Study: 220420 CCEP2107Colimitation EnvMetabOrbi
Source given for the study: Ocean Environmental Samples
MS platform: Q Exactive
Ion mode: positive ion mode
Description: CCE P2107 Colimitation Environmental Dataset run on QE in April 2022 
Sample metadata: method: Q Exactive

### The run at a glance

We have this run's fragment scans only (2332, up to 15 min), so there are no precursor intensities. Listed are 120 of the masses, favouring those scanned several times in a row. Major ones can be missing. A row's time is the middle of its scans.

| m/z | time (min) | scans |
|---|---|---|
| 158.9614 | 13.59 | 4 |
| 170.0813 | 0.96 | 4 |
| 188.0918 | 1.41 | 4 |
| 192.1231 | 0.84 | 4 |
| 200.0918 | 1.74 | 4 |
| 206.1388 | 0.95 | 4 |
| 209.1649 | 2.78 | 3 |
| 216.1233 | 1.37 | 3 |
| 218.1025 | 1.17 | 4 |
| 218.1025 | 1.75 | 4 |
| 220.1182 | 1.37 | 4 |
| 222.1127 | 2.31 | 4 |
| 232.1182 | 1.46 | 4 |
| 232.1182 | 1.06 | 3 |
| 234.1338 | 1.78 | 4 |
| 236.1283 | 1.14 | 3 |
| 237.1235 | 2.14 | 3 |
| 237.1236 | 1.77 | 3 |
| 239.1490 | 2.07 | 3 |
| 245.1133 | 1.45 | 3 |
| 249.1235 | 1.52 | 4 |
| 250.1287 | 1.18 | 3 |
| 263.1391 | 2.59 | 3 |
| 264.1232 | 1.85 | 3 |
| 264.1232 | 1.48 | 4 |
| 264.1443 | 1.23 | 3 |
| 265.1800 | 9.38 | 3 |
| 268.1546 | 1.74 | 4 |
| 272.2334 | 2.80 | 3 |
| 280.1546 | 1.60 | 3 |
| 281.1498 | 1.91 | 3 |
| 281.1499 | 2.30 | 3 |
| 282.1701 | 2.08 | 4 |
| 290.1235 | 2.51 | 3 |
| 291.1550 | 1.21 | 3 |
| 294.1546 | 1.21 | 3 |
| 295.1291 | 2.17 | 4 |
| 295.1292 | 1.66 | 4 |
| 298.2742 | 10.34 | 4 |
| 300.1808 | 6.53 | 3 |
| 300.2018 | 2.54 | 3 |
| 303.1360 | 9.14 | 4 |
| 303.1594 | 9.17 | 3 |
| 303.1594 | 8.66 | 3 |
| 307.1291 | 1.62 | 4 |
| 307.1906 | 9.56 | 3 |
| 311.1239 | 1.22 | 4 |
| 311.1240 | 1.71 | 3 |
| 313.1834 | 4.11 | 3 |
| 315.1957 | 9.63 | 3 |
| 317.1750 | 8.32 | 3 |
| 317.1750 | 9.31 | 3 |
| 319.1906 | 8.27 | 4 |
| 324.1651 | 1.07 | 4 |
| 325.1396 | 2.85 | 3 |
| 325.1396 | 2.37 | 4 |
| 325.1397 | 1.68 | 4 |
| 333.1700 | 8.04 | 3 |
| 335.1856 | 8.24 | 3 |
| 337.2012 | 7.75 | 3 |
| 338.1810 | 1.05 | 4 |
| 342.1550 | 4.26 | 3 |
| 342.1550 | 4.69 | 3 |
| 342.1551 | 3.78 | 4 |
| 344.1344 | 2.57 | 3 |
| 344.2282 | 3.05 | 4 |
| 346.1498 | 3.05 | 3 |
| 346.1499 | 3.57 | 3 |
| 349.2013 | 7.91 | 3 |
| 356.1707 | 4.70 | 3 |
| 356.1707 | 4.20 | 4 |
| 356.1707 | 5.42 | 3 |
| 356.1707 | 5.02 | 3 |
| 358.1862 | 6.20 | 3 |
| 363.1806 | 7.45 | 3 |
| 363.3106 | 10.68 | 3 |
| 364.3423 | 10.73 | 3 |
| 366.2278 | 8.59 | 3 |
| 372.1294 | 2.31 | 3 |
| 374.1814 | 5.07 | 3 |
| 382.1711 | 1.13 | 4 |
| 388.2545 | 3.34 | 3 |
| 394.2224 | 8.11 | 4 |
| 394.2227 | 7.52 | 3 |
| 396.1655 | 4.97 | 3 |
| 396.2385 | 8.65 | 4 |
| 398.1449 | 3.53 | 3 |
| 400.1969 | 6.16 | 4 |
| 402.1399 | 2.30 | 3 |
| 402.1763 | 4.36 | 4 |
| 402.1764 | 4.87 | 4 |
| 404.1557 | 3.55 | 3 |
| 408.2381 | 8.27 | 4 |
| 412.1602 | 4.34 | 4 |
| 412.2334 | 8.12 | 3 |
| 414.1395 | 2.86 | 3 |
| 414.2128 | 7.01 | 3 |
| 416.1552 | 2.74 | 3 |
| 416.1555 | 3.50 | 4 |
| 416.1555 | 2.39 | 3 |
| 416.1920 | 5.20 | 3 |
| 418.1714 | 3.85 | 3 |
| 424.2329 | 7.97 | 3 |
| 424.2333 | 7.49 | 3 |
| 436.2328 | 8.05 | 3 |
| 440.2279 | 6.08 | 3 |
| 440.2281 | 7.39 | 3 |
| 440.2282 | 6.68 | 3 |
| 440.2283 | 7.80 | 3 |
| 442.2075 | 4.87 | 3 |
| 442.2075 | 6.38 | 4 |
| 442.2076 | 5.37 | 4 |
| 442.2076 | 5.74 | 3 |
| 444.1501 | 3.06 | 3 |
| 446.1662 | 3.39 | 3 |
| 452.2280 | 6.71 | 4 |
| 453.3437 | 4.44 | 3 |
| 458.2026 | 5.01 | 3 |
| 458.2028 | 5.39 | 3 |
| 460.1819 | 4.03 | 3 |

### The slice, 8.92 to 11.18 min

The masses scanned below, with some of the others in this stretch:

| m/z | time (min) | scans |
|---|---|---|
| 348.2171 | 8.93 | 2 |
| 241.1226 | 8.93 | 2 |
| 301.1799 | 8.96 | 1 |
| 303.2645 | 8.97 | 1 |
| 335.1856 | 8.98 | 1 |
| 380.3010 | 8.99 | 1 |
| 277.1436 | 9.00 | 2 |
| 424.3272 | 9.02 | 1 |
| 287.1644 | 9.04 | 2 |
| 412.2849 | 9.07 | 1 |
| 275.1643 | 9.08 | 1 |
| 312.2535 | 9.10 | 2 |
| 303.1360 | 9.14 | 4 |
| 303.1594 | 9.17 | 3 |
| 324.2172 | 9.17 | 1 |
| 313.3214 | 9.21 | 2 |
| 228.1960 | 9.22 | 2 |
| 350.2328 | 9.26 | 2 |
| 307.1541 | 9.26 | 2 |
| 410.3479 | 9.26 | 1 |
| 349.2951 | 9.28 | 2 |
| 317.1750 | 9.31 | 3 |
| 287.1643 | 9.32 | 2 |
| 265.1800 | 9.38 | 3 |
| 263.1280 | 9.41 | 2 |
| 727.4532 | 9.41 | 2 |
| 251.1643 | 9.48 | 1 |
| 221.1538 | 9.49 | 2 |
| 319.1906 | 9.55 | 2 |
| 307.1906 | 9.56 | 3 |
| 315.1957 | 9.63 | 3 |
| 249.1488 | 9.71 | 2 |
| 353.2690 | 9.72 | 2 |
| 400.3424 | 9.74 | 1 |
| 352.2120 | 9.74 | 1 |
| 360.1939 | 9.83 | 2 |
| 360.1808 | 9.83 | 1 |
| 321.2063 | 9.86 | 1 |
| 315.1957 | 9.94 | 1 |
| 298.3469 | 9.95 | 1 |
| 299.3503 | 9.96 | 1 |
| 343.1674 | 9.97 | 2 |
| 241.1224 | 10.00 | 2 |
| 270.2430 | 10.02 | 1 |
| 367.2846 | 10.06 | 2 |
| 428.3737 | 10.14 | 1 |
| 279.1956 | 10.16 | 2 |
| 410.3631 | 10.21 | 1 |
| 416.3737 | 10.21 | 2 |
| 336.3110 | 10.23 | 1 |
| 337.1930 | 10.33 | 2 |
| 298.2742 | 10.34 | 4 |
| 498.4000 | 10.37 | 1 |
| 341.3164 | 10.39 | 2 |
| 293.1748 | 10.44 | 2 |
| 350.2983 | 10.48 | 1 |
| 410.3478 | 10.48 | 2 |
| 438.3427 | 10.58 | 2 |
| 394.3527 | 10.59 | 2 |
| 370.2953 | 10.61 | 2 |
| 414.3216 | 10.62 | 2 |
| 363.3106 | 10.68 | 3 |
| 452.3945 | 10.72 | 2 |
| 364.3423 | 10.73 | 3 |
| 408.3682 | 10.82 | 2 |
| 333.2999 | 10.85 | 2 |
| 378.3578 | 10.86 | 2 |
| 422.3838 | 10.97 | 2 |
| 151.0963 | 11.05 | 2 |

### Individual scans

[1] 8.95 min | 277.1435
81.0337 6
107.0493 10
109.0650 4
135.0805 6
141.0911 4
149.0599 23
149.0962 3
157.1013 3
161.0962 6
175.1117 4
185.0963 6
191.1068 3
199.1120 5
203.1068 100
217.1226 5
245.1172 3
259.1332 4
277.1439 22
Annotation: The ion is C16H21O4+.
Peak formulas, by exact mass: 277.1439 C16H21O4+ (precursor) | 259.1332 C16H19O3+ loss of H2O | 217.1226 C14H17O2+ loss of C2H4O2 | 203.1068 C13H15O2+ loss of C3H6O2 | 199.1120 C14H15O+ loss of C2H6O3 | 185.0963 C13H13O+ loss of C3H8O3 | 161.0962 C11H13O+ | 149.0599 C9H9O2+ | 107.0493 C7H7O+ | 81.0337 C5H5O+

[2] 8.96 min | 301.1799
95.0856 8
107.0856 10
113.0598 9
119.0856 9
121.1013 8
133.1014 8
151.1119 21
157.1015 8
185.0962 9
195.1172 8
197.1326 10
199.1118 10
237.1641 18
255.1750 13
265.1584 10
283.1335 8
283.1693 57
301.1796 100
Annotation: The ion is C19H25O3+.
Peak formulas, by exact mass: 301.1796 C19H25O3+ (precursor) | 283.1693 C19H23O2+ loss of H2O | 265.1584 C19H21O+ loss of 2 H2O | 255.1750 C18H23O+ loss of CH2O2 | 237.1641 C18H21+ loss of CH2O2 + H2O | 199.1118 C14H15O+ | 197.1326 C15H17+ | 195.1172 C15H15+ | 185.0962 C13H13O+ | 157.1015 C12H13+ | 151.1119 C10H15O+ | 121.1013 C9H13+ | 119.0856 C9H11+ | 113.0598 C6H9O2+ | 107.0856 C8H11+ | 95.0856 C7H11+

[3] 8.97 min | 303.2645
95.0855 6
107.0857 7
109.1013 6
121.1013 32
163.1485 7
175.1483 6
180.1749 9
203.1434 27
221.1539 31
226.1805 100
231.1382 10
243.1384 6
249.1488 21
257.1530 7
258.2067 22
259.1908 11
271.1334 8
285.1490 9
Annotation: Best ion formula, uncertain: C16H35N2O3+.
Peak formulas, by exact mass: 258.2067 C14H28NO3+ loss of C2H7N | 226.1805 C13H24NO2+ | 175.1483 C13H19+ | 163.1485 C12H19+ | 121.1013 C9H13+ | 109.1013 C8H13+ | 107.0857 C8H11+ | 95.0855 C7H11+

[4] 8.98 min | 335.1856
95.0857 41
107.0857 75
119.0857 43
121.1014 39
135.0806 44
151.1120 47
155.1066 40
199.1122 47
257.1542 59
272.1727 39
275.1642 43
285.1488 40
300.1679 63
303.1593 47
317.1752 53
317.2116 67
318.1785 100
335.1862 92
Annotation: The ion is C19H27O5+.
Peak formulas, by exact mass: 335.1862 C19H27O5+ (precursor) | 317.1752 C19H25O4+ loss of H2O | 303.1593 C18H23O4+ loss of CH4O | 285.1488 C18H21O3+ | 275.1642 C17H23O3+ loss of C2H4O2 | 257.1542 C17H21O2+ loss of C2H6O3 | 199.1122 C14H15O+ | 155.1066 C9H15O2+ | 151.1120 C10H15O+ | 121.1014 C9H13+ | 119.0857 C9H11+ | 107.0857 C8H11+ | 95.0857 C7H11+

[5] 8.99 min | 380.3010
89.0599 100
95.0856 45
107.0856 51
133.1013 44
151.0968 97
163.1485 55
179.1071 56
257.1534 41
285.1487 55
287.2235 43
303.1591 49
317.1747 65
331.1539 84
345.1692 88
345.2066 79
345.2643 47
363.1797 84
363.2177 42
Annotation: Best ion formula, uncertain: C19H42NO6+. This ion alone may not settle the call. Some main peaks are unassigned, so the spectrum may be mixed.

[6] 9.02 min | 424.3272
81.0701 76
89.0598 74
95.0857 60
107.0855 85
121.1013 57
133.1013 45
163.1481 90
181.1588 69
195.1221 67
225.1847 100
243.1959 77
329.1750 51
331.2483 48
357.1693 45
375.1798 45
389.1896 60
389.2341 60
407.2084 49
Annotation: Ion C21H46NO7+, likely [M+NH4]+ of C21H42O7; structure open. Likely class: Organooxygen compounds. This scan alone may not settle the call.
Peak formulas, by exact mass: 331.2483 C18H35O5+ | 225.1847 C14H25O2+ | 195.1221 C8H19O5+ | 181.1588 C12H21O+ | 163.1481 C12H19+ | 121.1013 C9H13+ | 107.0855 C8H11+ | 95.0857 C7H11+ | 89.0598 C4H9O2+ | 81.0701 C6H9+
Possible structures for C21H42O7 [M+NH4]+ (probability): C=CCOCC(C)OCC(C)OCC(C)OCC(C)OCC(C)OCC(C)O: 0.26 | not listed: 0.74

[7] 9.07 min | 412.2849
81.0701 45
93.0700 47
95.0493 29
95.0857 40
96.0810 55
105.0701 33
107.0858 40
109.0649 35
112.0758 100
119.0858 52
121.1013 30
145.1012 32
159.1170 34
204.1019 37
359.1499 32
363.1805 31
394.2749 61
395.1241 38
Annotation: The ion is C26H38NO3+.
Peak formulas, by exact mass: 394.2749 C26H36NO2+ loss of H2O | 204.1019 C12H14NO2+ | 159.1170 C12H15+ | 121.1013 C9H13+ | 119.0858 C9H11+ | 112.0758 C6H10NO+ | 109.0649 C7H9O+ | 107.0858 C8H11+ | 105.0701 C8H9+ | 96.0810 C6H10N+ | 95.0857 C7H11+ | 95.0493 C6H7O+ | 93.0700 C7H9+ | 81.0701 C6H9+

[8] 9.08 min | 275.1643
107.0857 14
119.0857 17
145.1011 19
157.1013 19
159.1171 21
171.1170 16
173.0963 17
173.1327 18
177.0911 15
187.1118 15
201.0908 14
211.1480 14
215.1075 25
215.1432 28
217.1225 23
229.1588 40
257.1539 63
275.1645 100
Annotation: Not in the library, but it fragments like parthenolide (C=C1C(=O)OC2C1CCC(C)=CCCC1(C)OC21) offset by +26.0157 = +C2H2. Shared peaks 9, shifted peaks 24. Formula C17H22O3, [M+H]+. The link is tentative.
Peak formulas, by exact mass: 275.1645 C17H23O3+ (precursor) | 257.1539 C17H21O2+ loss of H2O | 229.1588 C16H21O+ loss of CH2O2 | 217.1225 C14H17O2+ loss of C3H6O | 215.1432 C15H19O+ loss of C2H4O2 | 215.1075 C14H15O2+ loss of C3H8O | 211.1480 C16H19+ loss of CH2O2 + H2O | 201.0908 C13H13O2+ loss of C4H10O | 187.1118 C13H15O+ loss of C4H8O2 | 177.0911 C11H13O2+ loss of C6H10O | 173.1327 C13H17+ | 173.0963 C12H13O+ | 171.1170 C13H15+ | 159.1171 C12H15+ | 157.1013 C12H13+ | 119.0857 C9H11+ | 107.0857 C8H11+

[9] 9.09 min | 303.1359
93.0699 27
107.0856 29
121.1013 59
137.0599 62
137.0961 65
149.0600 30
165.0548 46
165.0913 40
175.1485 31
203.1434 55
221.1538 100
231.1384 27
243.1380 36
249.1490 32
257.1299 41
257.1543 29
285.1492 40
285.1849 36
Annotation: The ion is C15H24ClO4+. This ion alone may not settle the call.
Peak formulas, by exact mass: 257.1299 C14H22ClO2+ loss of CH2O2 | 249.1490 C15H21O3+ | 231.1384 C15H19O2+ | 221.1538 C14H21O2+ loss of CH3ClO2 | 203.1434 C14H19O+ | 175.1485 C13H19+ | 165.0913 C10H13O2+ | 165.0548 C9H9O3+ | 149.0600 C9H9O2+ | 137.0961 C9H13O+ | 137.0599 C8H9O2+ | 121.1013 C9H13+ | 107.0856 C8H11+ | 93.0699 C7H9+

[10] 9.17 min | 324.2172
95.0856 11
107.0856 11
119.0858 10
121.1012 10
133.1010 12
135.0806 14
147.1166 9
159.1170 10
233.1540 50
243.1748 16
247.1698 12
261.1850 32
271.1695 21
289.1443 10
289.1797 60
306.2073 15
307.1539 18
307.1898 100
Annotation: Ion C18H30NO4+, likely [M+NH4]+ of C18H26O4; structure open.
Peak formulas, by exact mass: 306.2073 C18H28NO3+ loss of H2O | 289.1797 C18H25O3+ loss of H2O + NH3 | 271.1695 C18H23O2+ loss of 2 H2O + NH3 | 261.1850 C17H25O2+ loss of CH5NO2 | 247.1698 C16H23O2+ loss of C2H7NO2 | 243.1748 C17H23O+ | 233.1540 C15H21O2+ loss of C3H9NO2 | 159.1170 C12H15+ | 147.1166 C11H15+ | 121.1012 C9H13+ | 119.0858 C9H11+ | 107.0856 C8H11+ | 95.0856 C7H11+

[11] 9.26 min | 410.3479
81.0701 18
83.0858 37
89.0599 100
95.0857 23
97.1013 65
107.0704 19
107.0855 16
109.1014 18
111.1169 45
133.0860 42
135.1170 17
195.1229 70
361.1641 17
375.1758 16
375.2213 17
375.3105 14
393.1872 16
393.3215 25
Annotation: Ion C21H48NO6+, likely [M+NH4]+ of C21H44O6; structure open.
Peak formulas, by exact mass: 393.3215 C21H45O6+ loss of NH3 | 375.3105 C21H43O5+ loss of H2O + NH3 | 195.1229 C8H19O5+ | 135.1170 C10H15+ | 111.1169 C8H15+ | 109.1014 C8H13+ | 107.0855 C8H11+ | 107.0704 C4H11O3+ | 97.1013 C7H13+ | 95.0857 C7H11+ | 83.0858 C6H11+ | 81.0701 C6H9+

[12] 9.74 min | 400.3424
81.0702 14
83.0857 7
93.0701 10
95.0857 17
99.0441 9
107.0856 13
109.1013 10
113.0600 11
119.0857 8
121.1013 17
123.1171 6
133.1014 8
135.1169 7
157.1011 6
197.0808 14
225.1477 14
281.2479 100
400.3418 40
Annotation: Best ion formula, uncertain: C23H46NO4+. This scan alone may not settle the call.
Peak formulas, by exact mass: 400.3418 C23H46NO4+ (precursor) | 281.2479 C18H33O2+ | 157.1011 C12H13+ | 135.1169 C10H15+ | 123.1171 C9H15+ | 121.1013 C9H13+ | 119.0857 C9H11+ | 113.0600 C6H9O2+ | 109.1013 C8H13+ | 107.0856 C8H11+ | 99.0441 C5H7O2+ | 95.0857 C7H11+ | 93.0701 C7H9+ | 83.0857 C6H11+ | 81.0702 C6H9+

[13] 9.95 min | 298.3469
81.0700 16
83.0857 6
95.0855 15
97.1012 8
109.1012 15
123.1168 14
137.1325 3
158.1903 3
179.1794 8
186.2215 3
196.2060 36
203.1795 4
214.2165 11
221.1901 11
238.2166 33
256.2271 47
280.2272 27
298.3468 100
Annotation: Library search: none. Formula: undetermined. Small ions: 158.1903 C10H24N+, 97.1012 C7H13+, 95.0855 C7H11+, 83.0857 C6H11+, 81.0700 C6H9+.

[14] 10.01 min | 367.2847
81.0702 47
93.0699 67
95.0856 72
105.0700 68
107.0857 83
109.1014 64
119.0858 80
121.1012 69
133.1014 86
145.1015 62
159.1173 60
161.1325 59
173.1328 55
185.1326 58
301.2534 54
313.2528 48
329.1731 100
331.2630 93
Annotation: Ion C22H39O4+, likely [M+H]+ of C22H38O4; structure open.
Peak formulas, by exact mass: 331.2630 C22H35O2+ loss of 2 H2O | 313.2528 C22H33O+ loss of 3 H2O | 301.2534 C21H33O+ | 185.1326 C14H17+ | 173.1328 C13H17+ | 161.1325 C12H17+ | 159.1173 C12H15+ | 121.1012 C9H13+ | 119.0858 C9H11+ | 109.1014 C8H13+ | 107.0857 C8H11+ | 105.0700 C8H9+ | 95.0856 C7H11+ | 93.0699 C7H9+ | 81.0702 C6H9+

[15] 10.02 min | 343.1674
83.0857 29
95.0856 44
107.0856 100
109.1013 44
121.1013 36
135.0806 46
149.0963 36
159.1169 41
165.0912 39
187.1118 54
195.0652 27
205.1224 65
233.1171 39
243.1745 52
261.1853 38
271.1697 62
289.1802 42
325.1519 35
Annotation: Best ion formula, uncertain: C18H28ClO4+. Possibly formed in the source.
Peak formulas, by exact mass: 289.1802 C18H25O3+ | 271.1697 C18H23O2+ | 261.1853 C17H25O2+ loss of CH3ClO2 | 243.1745 C17H23O+ | 205.1224 C13H17O2+ | 195.0652 C10H11O4+ | 187.1118 C13H15O+ | 165.0912 C10H13O2+ | 159.1169 C12H15+ | 149.0963 C10H13O+ | 121.1013 C9H13+ | 109.1013 C8H13+ | 107.0856 C8H11+ | 95.0856 C7H11+ | 83.0857 C6H11+

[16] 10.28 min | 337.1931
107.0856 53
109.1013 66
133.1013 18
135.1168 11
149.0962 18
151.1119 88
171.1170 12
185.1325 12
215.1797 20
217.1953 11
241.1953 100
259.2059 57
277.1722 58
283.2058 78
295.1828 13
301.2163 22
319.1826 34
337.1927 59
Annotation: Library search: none. Ranked ion formulas (unconfirmed): C20H30ClO2+, score 0.55. Under C20H30ClO2+: fragment formulas: 319.1826 C20H28ClO+, 301.2163 C20H29O2+, 295.1828 C18H28ClO+, 283.2058 C20H27O+, 277.1722 C18H26Cl+, 259.2059 C18H27O+, 241.1953 C18H25+, 217.1953 C16H25+, 215.1797 C16H23+, 185.1325 C14H17+, 171.1170 C13H15+, 151.1119 C10H15O+, 149.0962 C10H13O+, 135.1168 C10H15+, 109.1013 C8H13+, 107.0856 C8H11+. Mass differences fit H2O to 319.1826, HCl to 301.2163, C2H2O to 295.1828, C2H4O2 to 277.1722.

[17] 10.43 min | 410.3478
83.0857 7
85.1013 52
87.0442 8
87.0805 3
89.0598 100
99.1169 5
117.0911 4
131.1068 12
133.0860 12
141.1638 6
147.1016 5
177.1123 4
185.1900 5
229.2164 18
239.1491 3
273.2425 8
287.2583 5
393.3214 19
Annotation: [M+NH4]+ of C21H44O6; a weak lead is 2-[2-[2-[2-(2-undecoxyethoxy)ethoxy]ethoxy]ethoxy]ethanol, CCCCCCCCCCCOCCOCCOCCOCCOCCO or something close to it. Likely class: Organooxygen compounds.
Peak formulas, by exact mass: 393.3214 C21H45O6+ loss of NH3 | 185.1900 C12H25O+ | 147.1016 C7H15O3+ | 141.1638 C10H21+ | 131.1068 C7H15O2+ | 117.0911 C6H13O2+ | 99.1169 C7H15+ | 87.0442 C4H7O2+ | 85.1013 C6H13+ | 83.0857 C6H11+

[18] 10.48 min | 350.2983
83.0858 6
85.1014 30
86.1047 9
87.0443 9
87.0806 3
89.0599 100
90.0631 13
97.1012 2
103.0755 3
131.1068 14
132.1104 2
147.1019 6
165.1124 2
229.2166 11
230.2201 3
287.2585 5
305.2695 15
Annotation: Ion C19H41O5+, likely [M+H]+ of C19H40O5; structure open. Likely class: Organooxygen compounds. The selected precursor is its M+1 isotope peak.

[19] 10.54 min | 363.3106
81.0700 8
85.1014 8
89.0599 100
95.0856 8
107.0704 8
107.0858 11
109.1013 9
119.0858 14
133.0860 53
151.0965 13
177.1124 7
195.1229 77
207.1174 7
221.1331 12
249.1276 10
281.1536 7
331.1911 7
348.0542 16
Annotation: [M+H]+ of C20H42O5; a weak lead is 3,6,9,12-Tetraoxatetracosan-1-ol, CCCCCCCCCCCCOCCOCCOCCOCCO or something close to it. Likely class: Organooxygen compounds.
Peak formulas, by exact mass: 195.1229 C8H19O5+ | 151.0965 C6H15O4+ | 119.0858 C9H11+ | 109.1013 C8H13+ | 107.0858 C8H11+ | 107.0704 C4H11O3+ | 95.0856 C7H11+ | 85.1014 C6H13+ | 81.0700 C6H9+
Possible structures for C20H42O5 [M+H]+ (probability): 3,6,9,12-Tetraoxatetracosan-1-ol, CCCCCCCCCCCCOCCOCCOCCOCCO: 0.29 | 2-[2-[2-[2-(3-methylundecoxy)ethoxy]ethoxy]ethoxy]ethanol, CCCCCCCCC(C)CCOCCOCCOCCOCCO: 0.03 | not listed: 0.68

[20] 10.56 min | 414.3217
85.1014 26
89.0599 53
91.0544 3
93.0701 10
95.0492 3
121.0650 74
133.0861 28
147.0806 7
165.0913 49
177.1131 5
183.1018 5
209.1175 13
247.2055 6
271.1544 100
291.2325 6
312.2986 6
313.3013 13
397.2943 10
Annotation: Ion C23H44NO5+, likely [M+NH4]+ of C23H40O5; structure open.
Peak formulas, by exact mass: 397.2943 C23H41O5+ loss of NH3 | 271.1544 C14H23O5+ | 209.1175 C12H17O3+ | 183.1018 C10H15O3+ | 165.0913 C10H13O2+ | 147.0806 C10H11O+ | 121.0650 C8H9O+ | 93.0701 C7H9+ | 85.1014 C6H13+

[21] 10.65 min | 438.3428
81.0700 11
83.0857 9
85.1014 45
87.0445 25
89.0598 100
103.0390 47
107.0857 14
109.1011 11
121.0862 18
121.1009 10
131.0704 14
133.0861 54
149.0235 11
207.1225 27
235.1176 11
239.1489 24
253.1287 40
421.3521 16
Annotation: Ion C22H48NO7+, likely [M+NH4]+ of C22H44O7; structure open.
Peak formulas, by exact mass: 253.1287 C10H21O7+ | 239.1489 C10H23O6+ | 235.1176 C10H19O6+ | 207.1225 C9H19O5+ | 131.0704 C6H11O3+ | 121.1009 C9H13+ | 121.0862 C5H13O3+ | 109.1011 C8H13+ | 107.0857 C8H11+ | 103.0390 C4H7O3+ | 89.0598 C4H9O2+ | 87.0445 C4H7O2+ | 85.1014 C6H13+ | 83.0857 C6H11+ | 81.0700 C6H9+

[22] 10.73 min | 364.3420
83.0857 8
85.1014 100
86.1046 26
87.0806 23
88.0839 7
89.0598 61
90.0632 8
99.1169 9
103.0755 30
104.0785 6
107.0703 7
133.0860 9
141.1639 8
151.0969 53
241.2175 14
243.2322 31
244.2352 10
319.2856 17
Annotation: Ion C20H46NO4+, likely [M+NH4]+ of C20H42O4; structure open.
Peak formulas, by exact mass: 319.2856 C18H39O4+ loss of C2H7N | 151.0969 C6H15O4+ | 141.1639 C10H21+ | 107.0703 C4H11O3+ | 103.0755 C5H11O2+ | 99.1169 C7H15+ | 87.0806 C5H11O+ | 85.1014 C6H13+ | 83.0857 C6H11+
Possible structures for C20H42O4 [M+NH4]+ (probability): 2-[2-(2-tetradecoxyethoxy)ethoxy]ethanol, CCCCCCCCCCCCCCOCCOCCOCCO: 0.11 | not listed: 0.89

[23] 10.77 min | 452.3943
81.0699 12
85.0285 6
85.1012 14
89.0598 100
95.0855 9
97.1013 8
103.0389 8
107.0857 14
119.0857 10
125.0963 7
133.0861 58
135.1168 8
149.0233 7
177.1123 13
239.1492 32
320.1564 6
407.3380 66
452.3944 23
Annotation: [M+NH4]+ of C24H50O6; a weak lead is CCCCCCCCCCCCCCOCCOCCOCCOCCOCCO or something close to it. Likely class: Organooxygen compounds.
Peak formulas, by exact mass: 452.3944 C24H54NO6+ (precursor) | 407.3380 C22H47O6+ loss of C2H7N | 239.1492 C10H23O6+ | 135.1168 C10H15+ | 125.0963 C8H13O+ | 119.0857 C9H11+ | 107.0857 C8H11+ | 103.0389 C4H7O3+ | 97.1013 C7H13+ | 95.0855 C7H11+ | 85.1012 C6H13+ | 85.0285 C4H5O2+ | 81.0699 C6H9+

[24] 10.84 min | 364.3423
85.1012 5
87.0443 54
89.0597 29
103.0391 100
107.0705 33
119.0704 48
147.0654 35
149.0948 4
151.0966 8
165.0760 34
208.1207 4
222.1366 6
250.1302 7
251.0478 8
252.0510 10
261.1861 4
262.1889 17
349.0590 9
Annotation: Ion C20H46NO4+, likely [M+NH4]+ of C20H42O4; structure open. This scan alone may not settle the call.
Peak formulas, by exact mass: 151.0966 C6H15O4+ | 119.0704 C5H11O3+ | 107.0705 C4H11O3+ | 103.0391 C4H7O3+ | 87.0443 C4H7O2+ | 85.1012 C6H13+

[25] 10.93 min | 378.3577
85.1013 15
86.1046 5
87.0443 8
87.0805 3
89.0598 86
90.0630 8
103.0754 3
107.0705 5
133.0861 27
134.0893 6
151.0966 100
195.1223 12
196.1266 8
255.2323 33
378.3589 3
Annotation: [M+NH4]+ of C21H44O4; a weak lead is 2-[2-(2-pentadecoxyethoxy)ethoxy]ethanol, CCCCCCCCCCCCCCCOCCOCCOCCO or something close to it. Likely class: Organooxygen compounds.
Peak formulas, by exact mass: 378.3589 C21H48NO4+ (precursor) | 151.0966 C6H15O4+ | 107.0705 C4H11O3+ | 87.0443 C4H7O2+ | 85.1013 C6H13+

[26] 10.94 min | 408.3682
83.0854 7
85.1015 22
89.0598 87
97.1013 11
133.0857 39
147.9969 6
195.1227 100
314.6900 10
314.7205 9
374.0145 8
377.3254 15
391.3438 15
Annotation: [M+NH4]+ of C22H46O5; a weak lead is 2-[2-[2-(2-tetradecoxyethoxy)ethoxy]ethoxy]ethanol, CCCCCCCCCCCCCCOCCOCCOCCOCCO or something close to it. Likely class: Organooxygen compounds.
Peak formulas, by exact mass: 195.1227 C8H19O5+ | 97.1013 C7H13+ | 85.1015 C6H13+ | 83.0854 C6H11+

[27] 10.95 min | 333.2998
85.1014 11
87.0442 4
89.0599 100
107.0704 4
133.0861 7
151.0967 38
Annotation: [M+H]+ of C19H40O4; a weak lead is 2-[2-(2-tridecoxyethoxy)ethoxy]ethanol, CCCCCCCCCCCCCOCCOCCOCCO or something close to it.
Peak formulas, by exact mass: 151.0967 C6H15O4+ | 107.0704 C4H11O3+ | 85.1014 C6H13+

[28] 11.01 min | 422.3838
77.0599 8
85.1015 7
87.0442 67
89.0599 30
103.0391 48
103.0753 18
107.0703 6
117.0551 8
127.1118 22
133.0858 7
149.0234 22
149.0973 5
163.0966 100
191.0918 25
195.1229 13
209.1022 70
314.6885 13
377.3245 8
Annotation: Ion C23H52NO5+, likely [M+NH4]+ of C23H48O5; structure open. This scan alone may not settle the call.
Peak formulas, by exact mass: 195.1229 C8H19O5+ | 163.0966 C7H15O4+ | 149.0973 C10H13O+ | 127.1118 C8H15O+ | 117.0551 C5H9O3+ | 107.0703 C4H11O3+ | 103.0753 C5H11O2+ | 103.0391 C4H7O3+ | 87.0442 C4H7O2+ | 85.1015 C6H13+ | 77.0599 C3H9O2+
Possible structures for C23H48O5 [M+NH4]+ (probability): 2-[2-[2-(2-pentadecoxyethoxy)ethoxy]ethoxy]ethanol, CCCCCCCCCCCCCCCOCCOCCOCCOCCO: 0.39 | not listed: 0.61

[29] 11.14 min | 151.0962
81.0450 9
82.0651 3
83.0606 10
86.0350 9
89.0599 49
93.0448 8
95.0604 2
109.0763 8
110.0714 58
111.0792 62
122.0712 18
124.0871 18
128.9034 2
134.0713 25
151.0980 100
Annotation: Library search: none. Formula: undetermined. Small ions: 134.0713 C7H8N3+, 124.0871 C6H10N3+, 122.0712 C6H8N3+, 110.0714 C5H8N3+, 109.0763 C6H9N2+, 93.0448 C5H5N2+, 89.0599 C4H9O2+, 83.0606 C4H7N2+, 81.0450 C4H5N2+. Often a marker: 110.0714 (histidine immonium), 89.0599 (polyethylene glycol unit); isomers are possible.

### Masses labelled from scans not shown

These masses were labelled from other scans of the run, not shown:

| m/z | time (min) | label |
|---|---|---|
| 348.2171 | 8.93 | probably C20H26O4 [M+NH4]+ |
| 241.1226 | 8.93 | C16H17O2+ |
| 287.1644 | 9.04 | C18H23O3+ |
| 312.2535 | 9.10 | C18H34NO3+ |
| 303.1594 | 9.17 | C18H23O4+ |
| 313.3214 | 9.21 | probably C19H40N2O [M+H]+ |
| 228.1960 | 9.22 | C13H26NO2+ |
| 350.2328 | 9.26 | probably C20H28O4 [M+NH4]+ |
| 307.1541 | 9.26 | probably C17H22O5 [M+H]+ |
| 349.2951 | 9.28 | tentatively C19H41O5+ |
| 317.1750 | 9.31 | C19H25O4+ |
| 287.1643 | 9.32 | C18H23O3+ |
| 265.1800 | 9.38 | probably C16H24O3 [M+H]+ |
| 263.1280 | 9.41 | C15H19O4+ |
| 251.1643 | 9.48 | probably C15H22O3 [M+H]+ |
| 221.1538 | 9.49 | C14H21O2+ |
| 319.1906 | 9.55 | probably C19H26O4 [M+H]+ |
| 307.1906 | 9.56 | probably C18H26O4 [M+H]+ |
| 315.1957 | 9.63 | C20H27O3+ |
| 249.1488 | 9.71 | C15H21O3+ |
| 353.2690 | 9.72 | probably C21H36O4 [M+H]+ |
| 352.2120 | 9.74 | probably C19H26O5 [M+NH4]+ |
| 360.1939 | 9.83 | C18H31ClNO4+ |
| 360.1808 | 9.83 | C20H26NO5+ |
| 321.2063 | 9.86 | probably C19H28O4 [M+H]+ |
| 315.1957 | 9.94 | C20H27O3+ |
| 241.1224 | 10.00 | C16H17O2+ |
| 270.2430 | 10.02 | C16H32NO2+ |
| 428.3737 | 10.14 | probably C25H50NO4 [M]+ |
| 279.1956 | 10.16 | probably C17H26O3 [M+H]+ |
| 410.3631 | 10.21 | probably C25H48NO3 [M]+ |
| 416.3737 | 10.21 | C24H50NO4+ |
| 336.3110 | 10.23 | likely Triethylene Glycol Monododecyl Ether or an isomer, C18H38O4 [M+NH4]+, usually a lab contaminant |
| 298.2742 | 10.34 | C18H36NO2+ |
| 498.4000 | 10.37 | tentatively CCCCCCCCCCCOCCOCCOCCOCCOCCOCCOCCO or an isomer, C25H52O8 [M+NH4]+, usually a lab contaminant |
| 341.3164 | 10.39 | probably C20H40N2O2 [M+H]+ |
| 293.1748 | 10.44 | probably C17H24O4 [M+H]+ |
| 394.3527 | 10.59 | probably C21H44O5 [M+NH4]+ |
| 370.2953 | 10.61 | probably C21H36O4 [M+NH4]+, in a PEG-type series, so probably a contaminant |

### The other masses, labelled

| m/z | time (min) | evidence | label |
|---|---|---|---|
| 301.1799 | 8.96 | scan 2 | C19H25O3+ |
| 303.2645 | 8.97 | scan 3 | tentatively C16H35N2O3+ |
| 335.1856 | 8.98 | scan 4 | C19H27O5+ |
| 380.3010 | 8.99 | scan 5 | tentatively C19H42NO6+ (the spectrum may be mixed) |
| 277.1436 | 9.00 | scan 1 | C16H21O4+ |
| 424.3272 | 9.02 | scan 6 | probably C21H42O7 [M+NH4]+ |
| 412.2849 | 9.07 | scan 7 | C26H38NO3+ |
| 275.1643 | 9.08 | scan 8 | probably C17H22O3 [M+H]+ |
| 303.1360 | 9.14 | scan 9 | probably C15H24ClO4+ |
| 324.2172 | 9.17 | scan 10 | probably C18H26O4 [M+NH4]+ |
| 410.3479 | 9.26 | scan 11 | probably C21H44O6 [M+NH4]+ |
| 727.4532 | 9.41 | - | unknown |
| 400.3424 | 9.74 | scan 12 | tentatively C23H46NO4+ |
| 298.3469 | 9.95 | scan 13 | unknown |
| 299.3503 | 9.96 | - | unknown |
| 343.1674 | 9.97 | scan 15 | tentatively C18H28ClO4+ |
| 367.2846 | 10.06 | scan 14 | probably C22H38O4 [M+H]+ |
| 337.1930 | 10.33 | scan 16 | unknown |
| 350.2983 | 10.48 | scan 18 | perhaps an isotope peak of C19H41O5+ |
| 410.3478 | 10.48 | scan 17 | tentatively 2-[2-[2-[2-(2-undecoxyethoxy)ethoxy]ethoxy]ethoxy]ethanol or an isomer, C21H44O6 [M+NH4]+, usually a lab contaminant |
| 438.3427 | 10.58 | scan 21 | probably C22H44O7 [M+NH4]+ |
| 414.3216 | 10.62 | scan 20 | probably C23H40O5 [M+NH4]+, in a PEG-type series, so probably a contaminant |
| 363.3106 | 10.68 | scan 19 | tentatively 3,6,9,12-Tetraoxatetracosan-1-ol or an isomer, C20H42O5 [M+H]+, usually a lab contaminant |
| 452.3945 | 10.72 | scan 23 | tentatively CCCCCCCCCCCCCCOCCOCCOCCOCCOCCO or an isomer, C24H50O6 [M+NH4]+, usually a lab contaminant |
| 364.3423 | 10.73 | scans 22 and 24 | probably C20H42O4 [M+NH4]+ |
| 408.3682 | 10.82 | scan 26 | tentatively 2-[2-[2-(2-tetradecoxyethoxy)ethoxy]ethoxy]ethanol or an isomer, C22H46O5 [M+NH4]+, usually a lab contaminant |
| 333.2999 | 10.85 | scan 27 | tentatively 2-[2-(2-tridecoxyethoxy)ethoxy]ethanol or an isomer, C19H40O4 [M+H]+, usually a lab contaminant |
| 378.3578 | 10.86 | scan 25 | tentatively 2-[2-(2-pentadecoxyethoxy)ethoxy]ethanol or an isomer, C21H44O4 [M+NH4]+, usually a lab contaminant |
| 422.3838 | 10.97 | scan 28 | probably C23H48O5 [M+NH4]+ |
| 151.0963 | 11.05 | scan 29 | unknown |